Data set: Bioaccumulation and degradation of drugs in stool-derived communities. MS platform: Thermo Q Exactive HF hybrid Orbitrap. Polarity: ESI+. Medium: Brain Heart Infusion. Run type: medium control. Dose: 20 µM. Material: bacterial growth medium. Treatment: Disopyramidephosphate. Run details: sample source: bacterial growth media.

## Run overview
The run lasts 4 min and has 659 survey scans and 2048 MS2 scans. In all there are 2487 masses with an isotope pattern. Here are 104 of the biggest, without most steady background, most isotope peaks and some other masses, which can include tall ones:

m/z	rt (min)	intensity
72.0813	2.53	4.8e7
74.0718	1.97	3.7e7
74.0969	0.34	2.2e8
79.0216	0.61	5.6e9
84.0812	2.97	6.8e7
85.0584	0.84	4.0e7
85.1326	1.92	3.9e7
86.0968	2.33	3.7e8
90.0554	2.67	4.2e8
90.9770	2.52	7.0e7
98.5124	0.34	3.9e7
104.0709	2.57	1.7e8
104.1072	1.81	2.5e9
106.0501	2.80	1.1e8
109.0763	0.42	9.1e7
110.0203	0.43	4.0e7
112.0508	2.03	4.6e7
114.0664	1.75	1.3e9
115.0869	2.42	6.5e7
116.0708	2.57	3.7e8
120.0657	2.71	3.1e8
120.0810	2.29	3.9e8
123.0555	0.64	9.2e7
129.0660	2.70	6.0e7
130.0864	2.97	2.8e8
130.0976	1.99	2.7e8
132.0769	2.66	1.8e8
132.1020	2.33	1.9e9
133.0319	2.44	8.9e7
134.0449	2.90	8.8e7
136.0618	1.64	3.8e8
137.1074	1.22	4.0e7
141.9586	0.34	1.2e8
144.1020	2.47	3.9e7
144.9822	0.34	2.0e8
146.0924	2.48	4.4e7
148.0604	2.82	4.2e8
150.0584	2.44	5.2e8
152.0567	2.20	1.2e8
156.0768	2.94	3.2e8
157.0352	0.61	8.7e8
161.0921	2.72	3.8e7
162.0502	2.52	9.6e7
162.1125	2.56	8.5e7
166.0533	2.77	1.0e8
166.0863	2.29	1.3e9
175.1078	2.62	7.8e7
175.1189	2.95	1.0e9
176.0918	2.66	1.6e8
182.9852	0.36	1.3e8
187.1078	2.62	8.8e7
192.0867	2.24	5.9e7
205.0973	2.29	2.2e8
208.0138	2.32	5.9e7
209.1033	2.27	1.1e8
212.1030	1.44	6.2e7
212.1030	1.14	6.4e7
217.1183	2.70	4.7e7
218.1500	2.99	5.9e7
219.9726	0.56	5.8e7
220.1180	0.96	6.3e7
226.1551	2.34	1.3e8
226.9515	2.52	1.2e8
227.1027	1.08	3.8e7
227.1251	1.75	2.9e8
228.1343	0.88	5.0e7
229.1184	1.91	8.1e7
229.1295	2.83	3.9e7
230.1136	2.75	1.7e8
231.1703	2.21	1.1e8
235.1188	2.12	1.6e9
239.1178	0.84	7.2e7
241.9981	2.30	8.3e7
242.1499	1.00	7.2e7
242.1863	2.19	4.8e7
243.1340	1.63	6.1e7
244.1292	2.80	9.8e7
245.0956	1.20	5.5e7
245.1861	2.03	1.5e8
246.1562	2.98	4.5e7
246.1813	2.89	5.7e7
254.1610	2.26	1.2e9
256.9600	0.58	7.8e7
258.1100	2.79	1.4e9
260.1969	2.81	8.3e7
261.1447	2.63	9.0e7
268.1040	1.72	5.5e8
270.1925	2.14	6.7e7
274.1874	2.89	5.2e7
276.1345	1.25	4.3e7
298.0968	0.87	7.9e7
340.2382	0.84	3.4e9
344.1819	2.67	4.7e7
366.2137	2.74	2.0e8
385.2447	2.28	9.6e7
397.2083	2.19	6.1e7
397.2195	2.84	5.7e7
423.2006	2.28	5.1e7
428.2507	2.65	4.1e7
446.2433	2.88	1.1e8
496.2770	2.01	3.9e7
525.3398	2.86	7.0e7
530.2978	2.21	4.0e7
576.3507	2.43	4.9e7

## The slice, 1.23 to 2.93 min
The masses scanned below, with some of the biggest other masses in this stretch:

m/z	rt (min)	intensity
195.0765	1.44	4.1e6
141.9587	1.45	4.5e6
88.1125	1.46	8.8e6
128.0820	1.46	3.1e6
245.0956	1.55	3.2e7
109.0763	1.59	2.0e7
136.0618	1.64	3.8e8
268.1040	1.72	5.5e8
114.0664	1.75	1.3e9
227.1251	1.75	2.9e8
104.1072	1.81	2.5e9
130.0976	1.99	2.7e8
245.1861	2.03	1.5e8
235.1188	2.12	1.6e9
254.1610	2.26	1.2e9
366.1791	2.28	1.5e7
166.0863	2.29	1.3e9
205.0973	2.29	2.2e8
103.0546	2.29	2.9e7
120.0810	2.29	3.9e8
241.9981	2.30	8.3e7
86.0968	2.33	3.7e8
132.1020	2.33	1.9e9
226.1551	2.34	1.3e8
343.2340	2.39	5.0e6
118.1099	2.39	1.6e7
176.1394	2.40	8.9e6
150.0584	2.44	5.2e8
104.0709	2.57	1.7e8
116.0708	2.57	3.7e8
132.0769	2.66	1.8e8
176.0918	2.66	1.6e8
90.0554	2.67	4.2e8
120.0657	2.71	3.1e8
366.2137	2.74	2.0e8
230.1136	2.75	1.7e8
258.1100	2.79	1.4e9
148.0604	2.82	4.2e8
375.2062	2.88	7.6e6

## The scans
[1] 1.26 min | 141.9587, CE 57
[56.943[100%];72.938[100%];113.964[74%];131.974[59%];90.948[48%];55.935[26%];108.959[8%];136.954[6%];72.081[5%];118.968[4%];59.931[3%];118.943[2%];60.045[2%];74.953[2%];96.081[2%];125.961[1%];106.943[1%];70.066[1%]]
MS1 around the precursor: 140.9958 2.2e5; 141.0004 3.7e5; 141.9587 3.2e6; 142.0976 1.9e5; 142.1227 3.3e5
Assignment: Likely inorganic or metal-containing ion. (p = 0.80)

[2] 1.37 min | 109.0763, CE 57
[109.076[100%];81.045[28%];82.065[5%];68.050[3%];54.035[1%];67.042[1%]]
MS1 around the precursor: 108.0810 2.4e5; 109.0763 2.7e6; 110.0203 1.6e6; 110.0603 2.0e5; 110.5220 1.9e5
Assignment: The ion is C6H9N2+. (p = 1.00).
Peaks: 68.050 C4H6N+ (C2H3N lost); 81.045 C4H5N2+ (C2H4 lost); 82.065 C5H8N+ (HCN lost); 109.076 C6H9N2+ (precursor)

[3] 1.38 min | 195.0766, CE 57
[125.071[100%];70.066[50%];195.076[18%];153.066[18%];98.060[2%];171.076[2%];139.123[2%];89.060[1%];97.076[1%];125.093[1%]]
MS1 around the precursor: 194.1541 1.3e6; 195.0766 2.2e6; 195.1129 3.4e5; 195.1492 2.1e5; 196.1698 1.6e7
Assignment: The ion is C9H11N2O3+. (p = 1.00).
Peaks: 70.066 C4H8N+; 125.071 C6H9N2O+ (C3H2O2 lost); 153.066 C7H9N2O2+ (C2H2O lost); 195.076 C9H11N2O3+ (precursor)

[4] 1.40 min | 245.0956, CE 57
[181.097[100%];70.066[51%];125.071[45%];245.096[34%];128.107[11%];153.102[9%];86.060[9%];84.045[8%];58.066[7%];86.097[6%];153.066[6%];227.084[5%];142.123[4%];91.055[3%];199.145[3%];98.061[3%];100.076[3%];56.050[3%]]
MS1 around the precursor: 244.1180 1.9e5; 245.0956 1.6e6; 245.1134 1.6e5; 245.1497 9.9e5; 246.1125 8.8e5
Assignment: Ion C10H17N2O3S+, likely [M+H]+ of C10H16N2O3S; structure open. (p = 0.96).
Ranked candidates for C10H16N2O3S [M+H]+: 49% Cyclo(L-Pro-OMet), C[S+]([O-])CCC1NC(=O)C2CCCN2C1=O; 51% none of these
Peaks: 58.066 C3H8N+; 70.066 C4H8N+; 84.045 C4H6NO+; 86.060 C4H8NO+; 86.097 C5H12N+; 125.071 C6H9N2O+; 128.107 C7H14NO+; 142.123 C8H16NO+; 153.066 C7H9N2O2+ (C3H8OS lost); 153.102 C8H13N2O+ (C2H4O2S lost); 181.097 C9H13N2O2+ (CH4OS lost); 245.096 C10H17N2O3S+ (precursor)

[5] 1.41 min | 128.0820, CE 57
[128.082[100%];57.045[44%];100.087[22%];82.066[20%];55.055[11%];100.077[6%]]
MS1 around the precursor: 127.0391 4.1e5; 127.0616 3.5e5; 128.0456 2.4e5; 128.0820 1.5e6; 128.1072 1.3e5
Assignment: The ion is C5H10N3O+. (p = 1.00).
Ranked candidates for C5H9N3O [M+H]+: 8% 2-imino-1,5-dimethylimidazolidin-4-one, CC1C(=O)NC(=N)N1C; 6% 2-imino-1,3-dimethylimidazolidin-4-one, CN1CC(=O)N(C)C1=N; 5% 5-methyl-2-methyliminoimidazolidin-4-one, CN=C1NC(=O)C(C)N1; 81% none of these
Peaks: 55.055 C4H7+ (CH3N3O lost); 57.045 C2H5N2+ (C3H5NO lost); 100.087 C4H10N3+ (CO lost); 128.082 C5H10N3O+ (precursor)

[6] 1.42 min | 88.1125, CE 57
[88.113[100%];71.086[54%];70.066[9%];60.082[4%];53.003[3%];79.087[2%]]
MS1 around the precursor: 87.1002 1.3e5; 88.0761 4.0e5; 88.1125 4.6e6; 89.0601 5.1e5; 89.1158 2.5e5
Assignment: The ion is C5H14N+. (p = 0.93). Class: Organonitrogen compounds.
Peaks: 60.082 C3H10N+ (C2H4 lost); 71.086 C5H11+ (NH3 lost); 88.113 C5H14N+ (precursor)

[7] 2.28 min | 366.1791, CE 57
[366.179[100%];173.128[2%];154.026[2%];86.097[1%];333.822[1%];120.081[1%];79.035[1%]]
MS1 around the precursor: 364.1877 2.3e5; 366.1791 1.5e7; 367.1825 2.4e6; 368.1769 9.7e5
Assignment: Tentatively Leu-Val-Pro, CC(C)CC(N)C(=O)NC(C(=O)N1CCCC1C(=O)O)C(C)C or a related isomer (C16H29N3O4, [M+K]+). (p = 0.51). Class: Carboxylic acids and derivatives. This ion alone may not settle the call.
Peaks: 86.097 C5H12N+; 120.081 C8H10N+; 173.128 C8H17N2O2+; 366.179 C16H29KN3O4+ (precursor)

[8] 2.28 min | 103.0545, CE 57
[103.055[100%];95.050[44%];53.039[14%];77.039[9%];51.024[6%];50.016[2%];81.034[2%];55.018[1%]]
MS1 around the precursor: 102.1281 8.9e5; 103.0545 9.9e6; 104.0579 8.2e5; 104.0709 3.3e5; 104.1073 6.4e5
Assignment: The ion is C8H7+.

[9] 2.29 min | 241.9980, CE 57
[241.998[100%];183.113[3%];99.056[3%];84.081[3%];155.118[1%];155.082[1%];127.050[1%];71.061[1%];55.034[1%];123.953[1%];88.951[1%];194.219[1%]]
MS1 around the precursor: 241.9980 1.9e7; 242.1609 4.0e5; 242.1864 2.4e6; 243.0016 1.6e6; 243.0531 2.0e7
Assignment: Not annotated.

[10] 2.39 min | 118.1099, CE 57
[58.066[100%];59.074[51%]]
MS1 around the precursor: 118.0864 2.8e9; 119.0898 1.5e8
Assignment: Likely multiply charged ion. This ion alone may not settle the call. (p = 0.90) The spectrum may be mixed.

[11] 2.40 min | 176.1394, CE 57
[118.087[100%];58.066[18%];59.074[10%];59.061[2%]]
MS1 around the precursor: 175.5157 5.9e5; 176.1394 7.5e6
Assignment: Tentative composition C7H18N3O2+. (p = 0.84).
Peaks: 58.066 C3H8N+; 118.087 C5H12NO2+ (C2H6N2 lost)

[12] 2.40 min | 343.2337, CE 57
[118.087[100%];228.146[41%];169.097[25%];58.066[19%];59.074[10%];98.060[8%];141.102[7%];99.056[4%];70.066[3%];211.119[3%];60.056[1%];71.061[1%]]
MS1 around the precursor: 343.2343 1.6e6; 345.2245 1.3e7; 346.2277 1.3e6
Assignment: Ion C16H31N4O4+, likely [M+CH3CN+H]+ of C14H27N3O4; structure open. This ion alone may not settle the call. (p = 0.84).
Peaks: 58.066 C3H8N+; 98.060 C5H8NO+; 118.087 C5H12NO2+; 141.102 C7H13N2O+; 169.097 C8H13N2O2+

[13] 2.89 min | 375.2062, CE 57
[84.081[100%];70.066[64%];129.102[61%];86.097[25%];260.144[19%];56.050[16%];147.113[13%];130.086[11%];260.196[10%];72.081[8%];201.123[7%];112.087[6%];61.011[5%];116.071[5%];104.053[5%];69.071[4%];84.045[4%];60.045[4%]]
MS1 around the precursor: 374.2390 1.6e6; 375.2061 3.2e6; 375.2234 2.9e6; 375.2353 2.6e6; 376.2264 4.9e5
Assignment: Ion C16H31N4O4S+, likely [M+H]+ of C16H30N4O4S; structure open. (p = 0.92) Class: Carboxylic acids and derivatives. This scan alone may not settle the call. The spectrum may be mixed.
Ranked candidates for C16H30N4O4S [M+H]+: 39% Met-Lys-Pro, CSCCC(N)C(=O)NC(CCCCN)C(=O)N1CCCC1C(=O)O; 61% none of these
Peaks: 56.050 C3H6N+; 60.045 C2H6NO+; 61.011 C2H5S+; 69.071 C5H9+; 70.066 C4H8N+; 72.081 C4H10N+; 84.045 C4H6NO+; 84.081 C5H10N+; 86.097 C5H12N+; 104.053 C4H10NS+; 112.087 C5H10N3+; 116.071 C5H10NO2+; 129.102 C6H13N2O+; 130.086 C6H12NO2+; 147.113 C6H15N2O2+; 201.123 C9H17N2O3+; 260.144 C11H22N3O2S+

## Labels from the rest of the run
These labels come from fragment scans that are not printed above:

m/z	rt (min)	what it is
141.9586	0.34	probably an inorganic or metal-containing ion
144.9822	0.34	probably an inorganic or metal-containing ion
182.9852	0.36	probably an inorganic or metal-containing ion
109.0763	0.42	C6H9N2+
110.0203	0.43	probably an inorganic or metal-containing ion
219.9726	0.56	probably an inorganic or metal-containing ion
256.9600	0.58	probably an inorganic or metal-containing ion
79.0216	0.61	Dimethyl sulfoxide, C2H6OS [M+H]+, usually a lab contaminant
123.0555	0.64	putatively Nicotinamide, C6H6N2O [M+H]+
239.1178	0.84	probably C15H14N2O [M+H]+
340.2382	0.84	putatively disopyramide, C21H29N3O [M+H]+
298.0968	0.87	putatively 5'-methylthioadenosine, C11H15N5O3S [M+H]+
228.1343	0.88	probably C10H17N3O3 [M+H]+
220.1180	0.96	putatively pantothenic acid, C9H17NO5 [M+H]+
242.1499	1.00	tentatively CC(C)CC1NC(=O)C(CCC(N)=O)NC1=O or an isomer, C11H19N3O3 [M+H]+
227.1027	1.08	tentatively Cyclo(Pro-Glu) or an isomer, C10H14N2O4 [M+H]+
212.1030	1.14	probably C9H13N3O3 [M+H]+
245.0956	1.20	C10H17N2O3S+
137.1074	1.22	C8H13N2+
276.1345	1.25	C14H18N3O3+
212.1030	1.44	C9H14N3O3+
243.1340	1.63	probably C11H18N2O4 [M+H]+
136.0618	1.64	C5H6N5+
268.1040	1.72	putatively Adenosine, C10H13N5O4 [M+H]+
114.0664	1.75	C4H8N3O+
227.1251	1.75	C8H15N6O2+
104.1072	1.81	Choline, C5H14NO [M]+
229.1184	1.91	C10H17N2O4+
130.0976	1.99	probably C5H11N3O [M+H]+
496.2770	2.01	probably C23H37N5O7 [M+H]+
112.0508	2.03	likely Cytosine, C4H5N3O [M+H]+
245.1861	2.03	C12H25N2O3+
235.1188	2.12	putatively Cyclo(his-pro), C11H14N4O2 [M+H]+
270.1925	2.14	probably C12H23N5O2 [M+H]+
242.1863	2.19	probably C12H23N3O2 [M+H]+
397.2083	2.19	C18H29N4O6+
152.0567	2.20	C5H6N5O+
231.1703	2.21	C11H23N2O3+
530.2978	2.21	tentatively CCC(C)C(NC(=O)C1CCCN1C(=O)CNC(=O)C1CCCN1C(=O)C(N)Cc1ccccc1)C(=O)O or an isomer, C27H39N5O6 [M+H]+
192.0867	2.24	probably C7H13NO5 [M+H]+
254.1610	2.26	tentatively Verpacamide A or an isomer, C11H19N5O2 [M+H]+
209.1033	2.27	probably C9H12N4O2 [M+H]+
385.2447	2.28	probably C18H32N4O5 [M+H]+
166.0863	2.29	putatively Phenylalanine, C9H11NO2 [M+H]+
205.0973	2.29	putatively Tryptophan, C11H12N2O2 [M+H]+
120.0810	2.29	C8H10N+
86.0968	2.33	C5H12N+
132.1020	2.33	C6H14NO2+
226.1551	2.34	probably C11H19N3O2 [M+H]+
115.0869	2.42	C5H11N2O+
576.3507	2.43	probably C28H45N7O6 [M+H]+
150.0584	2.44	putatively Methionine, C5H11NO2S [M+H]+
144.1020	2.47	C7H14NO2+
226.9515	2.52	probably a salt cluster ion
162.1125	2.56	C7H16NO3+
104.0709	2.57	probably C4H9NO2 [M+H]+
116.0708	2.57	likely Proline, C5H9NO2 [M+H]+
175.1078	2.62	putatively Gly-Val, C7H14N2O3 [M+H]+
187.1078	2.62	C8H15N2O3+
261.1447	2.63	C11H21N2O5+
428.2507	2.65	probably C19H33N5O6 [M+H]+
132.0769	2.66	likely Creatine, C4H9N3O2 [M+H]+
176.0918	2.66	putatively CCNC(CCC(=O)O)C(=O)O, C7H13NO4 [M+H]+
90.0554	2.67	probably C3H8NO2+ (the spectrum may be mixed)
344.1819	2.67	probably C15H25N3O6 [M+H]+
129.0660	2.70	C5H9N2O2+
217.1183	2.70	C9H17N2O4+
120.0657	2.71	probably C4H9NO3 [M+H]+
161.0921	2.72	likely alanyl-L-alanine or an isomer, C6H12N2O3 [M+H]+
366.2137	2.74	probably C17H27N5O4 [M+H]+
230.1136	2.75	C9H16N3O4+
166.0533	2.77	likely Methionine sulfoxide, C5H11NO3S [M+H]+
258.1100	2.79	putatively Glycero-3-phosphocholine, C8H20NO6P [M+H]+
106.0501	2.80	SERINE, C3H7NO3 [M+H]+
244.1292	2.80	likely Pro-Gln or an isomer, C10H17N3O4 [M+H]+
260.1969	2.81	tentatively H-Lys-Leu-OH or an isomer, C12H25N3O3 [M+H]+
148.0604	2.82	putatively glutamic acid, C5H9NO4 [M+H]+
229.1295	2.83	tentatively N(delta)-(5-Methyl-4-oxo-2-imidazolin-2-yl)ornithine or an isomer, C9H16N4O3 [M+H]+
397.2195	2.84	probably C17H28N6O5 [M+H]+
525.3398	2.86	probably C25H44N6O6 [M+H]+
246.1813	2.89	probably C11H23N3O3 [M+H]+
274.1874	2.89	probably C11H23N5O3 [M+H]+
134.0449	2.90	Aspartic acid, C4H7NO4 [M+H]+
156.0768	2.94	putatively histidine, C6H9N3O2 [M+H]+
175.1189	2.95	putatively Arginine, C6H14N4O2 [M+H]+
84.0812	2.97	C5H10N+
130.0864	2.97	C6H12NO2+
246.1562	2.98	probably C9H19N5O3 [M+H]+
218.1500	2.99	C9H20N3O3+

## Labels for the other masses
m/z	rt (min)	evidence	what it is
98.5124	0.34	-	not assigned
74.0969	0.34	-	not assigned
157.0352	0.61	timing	probably [2M+H]+ of the molecule that gives 79.0216 (Dimethyl sulfoxide), usually a lab contaminant
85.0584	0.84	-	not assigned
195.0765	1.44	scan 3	C9H11N2O3+
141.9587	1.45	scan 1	probably an inorganic or metal-containing ion
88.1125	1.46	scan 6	C5H14N+
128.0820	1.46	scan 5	C5H10N3O+
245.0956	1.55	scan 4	probably C10H16N2O3S [M+H]+
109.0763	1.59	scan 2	C6H9N2+
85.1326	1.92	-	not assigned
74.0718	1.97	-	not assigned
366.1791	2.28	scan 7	tentatively Leu-Val-Pro or an isomer, C16H29N3O4 [M+K]+
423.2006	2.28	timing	probably [M+K]+ of the molecule that gives 385.2447 (C18H32N4O5)
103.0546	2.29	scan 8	probably C8H7+
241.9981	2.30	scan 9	not assigned
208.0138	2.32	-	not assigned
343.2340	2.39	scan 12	probably C14H27N3O4 [M+CH3CN+H]+
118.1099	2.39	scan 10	probably a multiply charged ion
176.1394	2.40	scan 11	tentatively C7H18N3O2+
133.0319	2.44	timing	probably [M+H-NH3]+ of the molecule that gives 150.0584 (putatively Methionine)
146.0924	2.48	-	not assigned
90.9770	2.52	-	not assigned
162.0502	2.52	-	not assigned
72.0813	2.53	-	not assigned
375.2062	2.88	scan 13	probably C16H30N4O4S [M+H]+ (the spectrum may be mixed)
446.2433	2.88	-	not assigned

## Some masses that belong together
- At 0.61 min, 2 masses probably come from one molecule, Dimethyl sulfoxide (C2H6OS), usually a lab contaminant: 79.0216 [M+H]+ and 157.0352 [2M+H]+.
- At 2.28 min, 2 masses probably come from one molecule, C18H32N4O5: 385.2447 [M+H]+ and 423.2006 [M+K]+.
- At 2.44 min, 2 masses probably come from one molecule, putatively Methionine (C5H11NO2S): 150.0584 [M+H]+ and 133.0319 [M+H-NH3]+.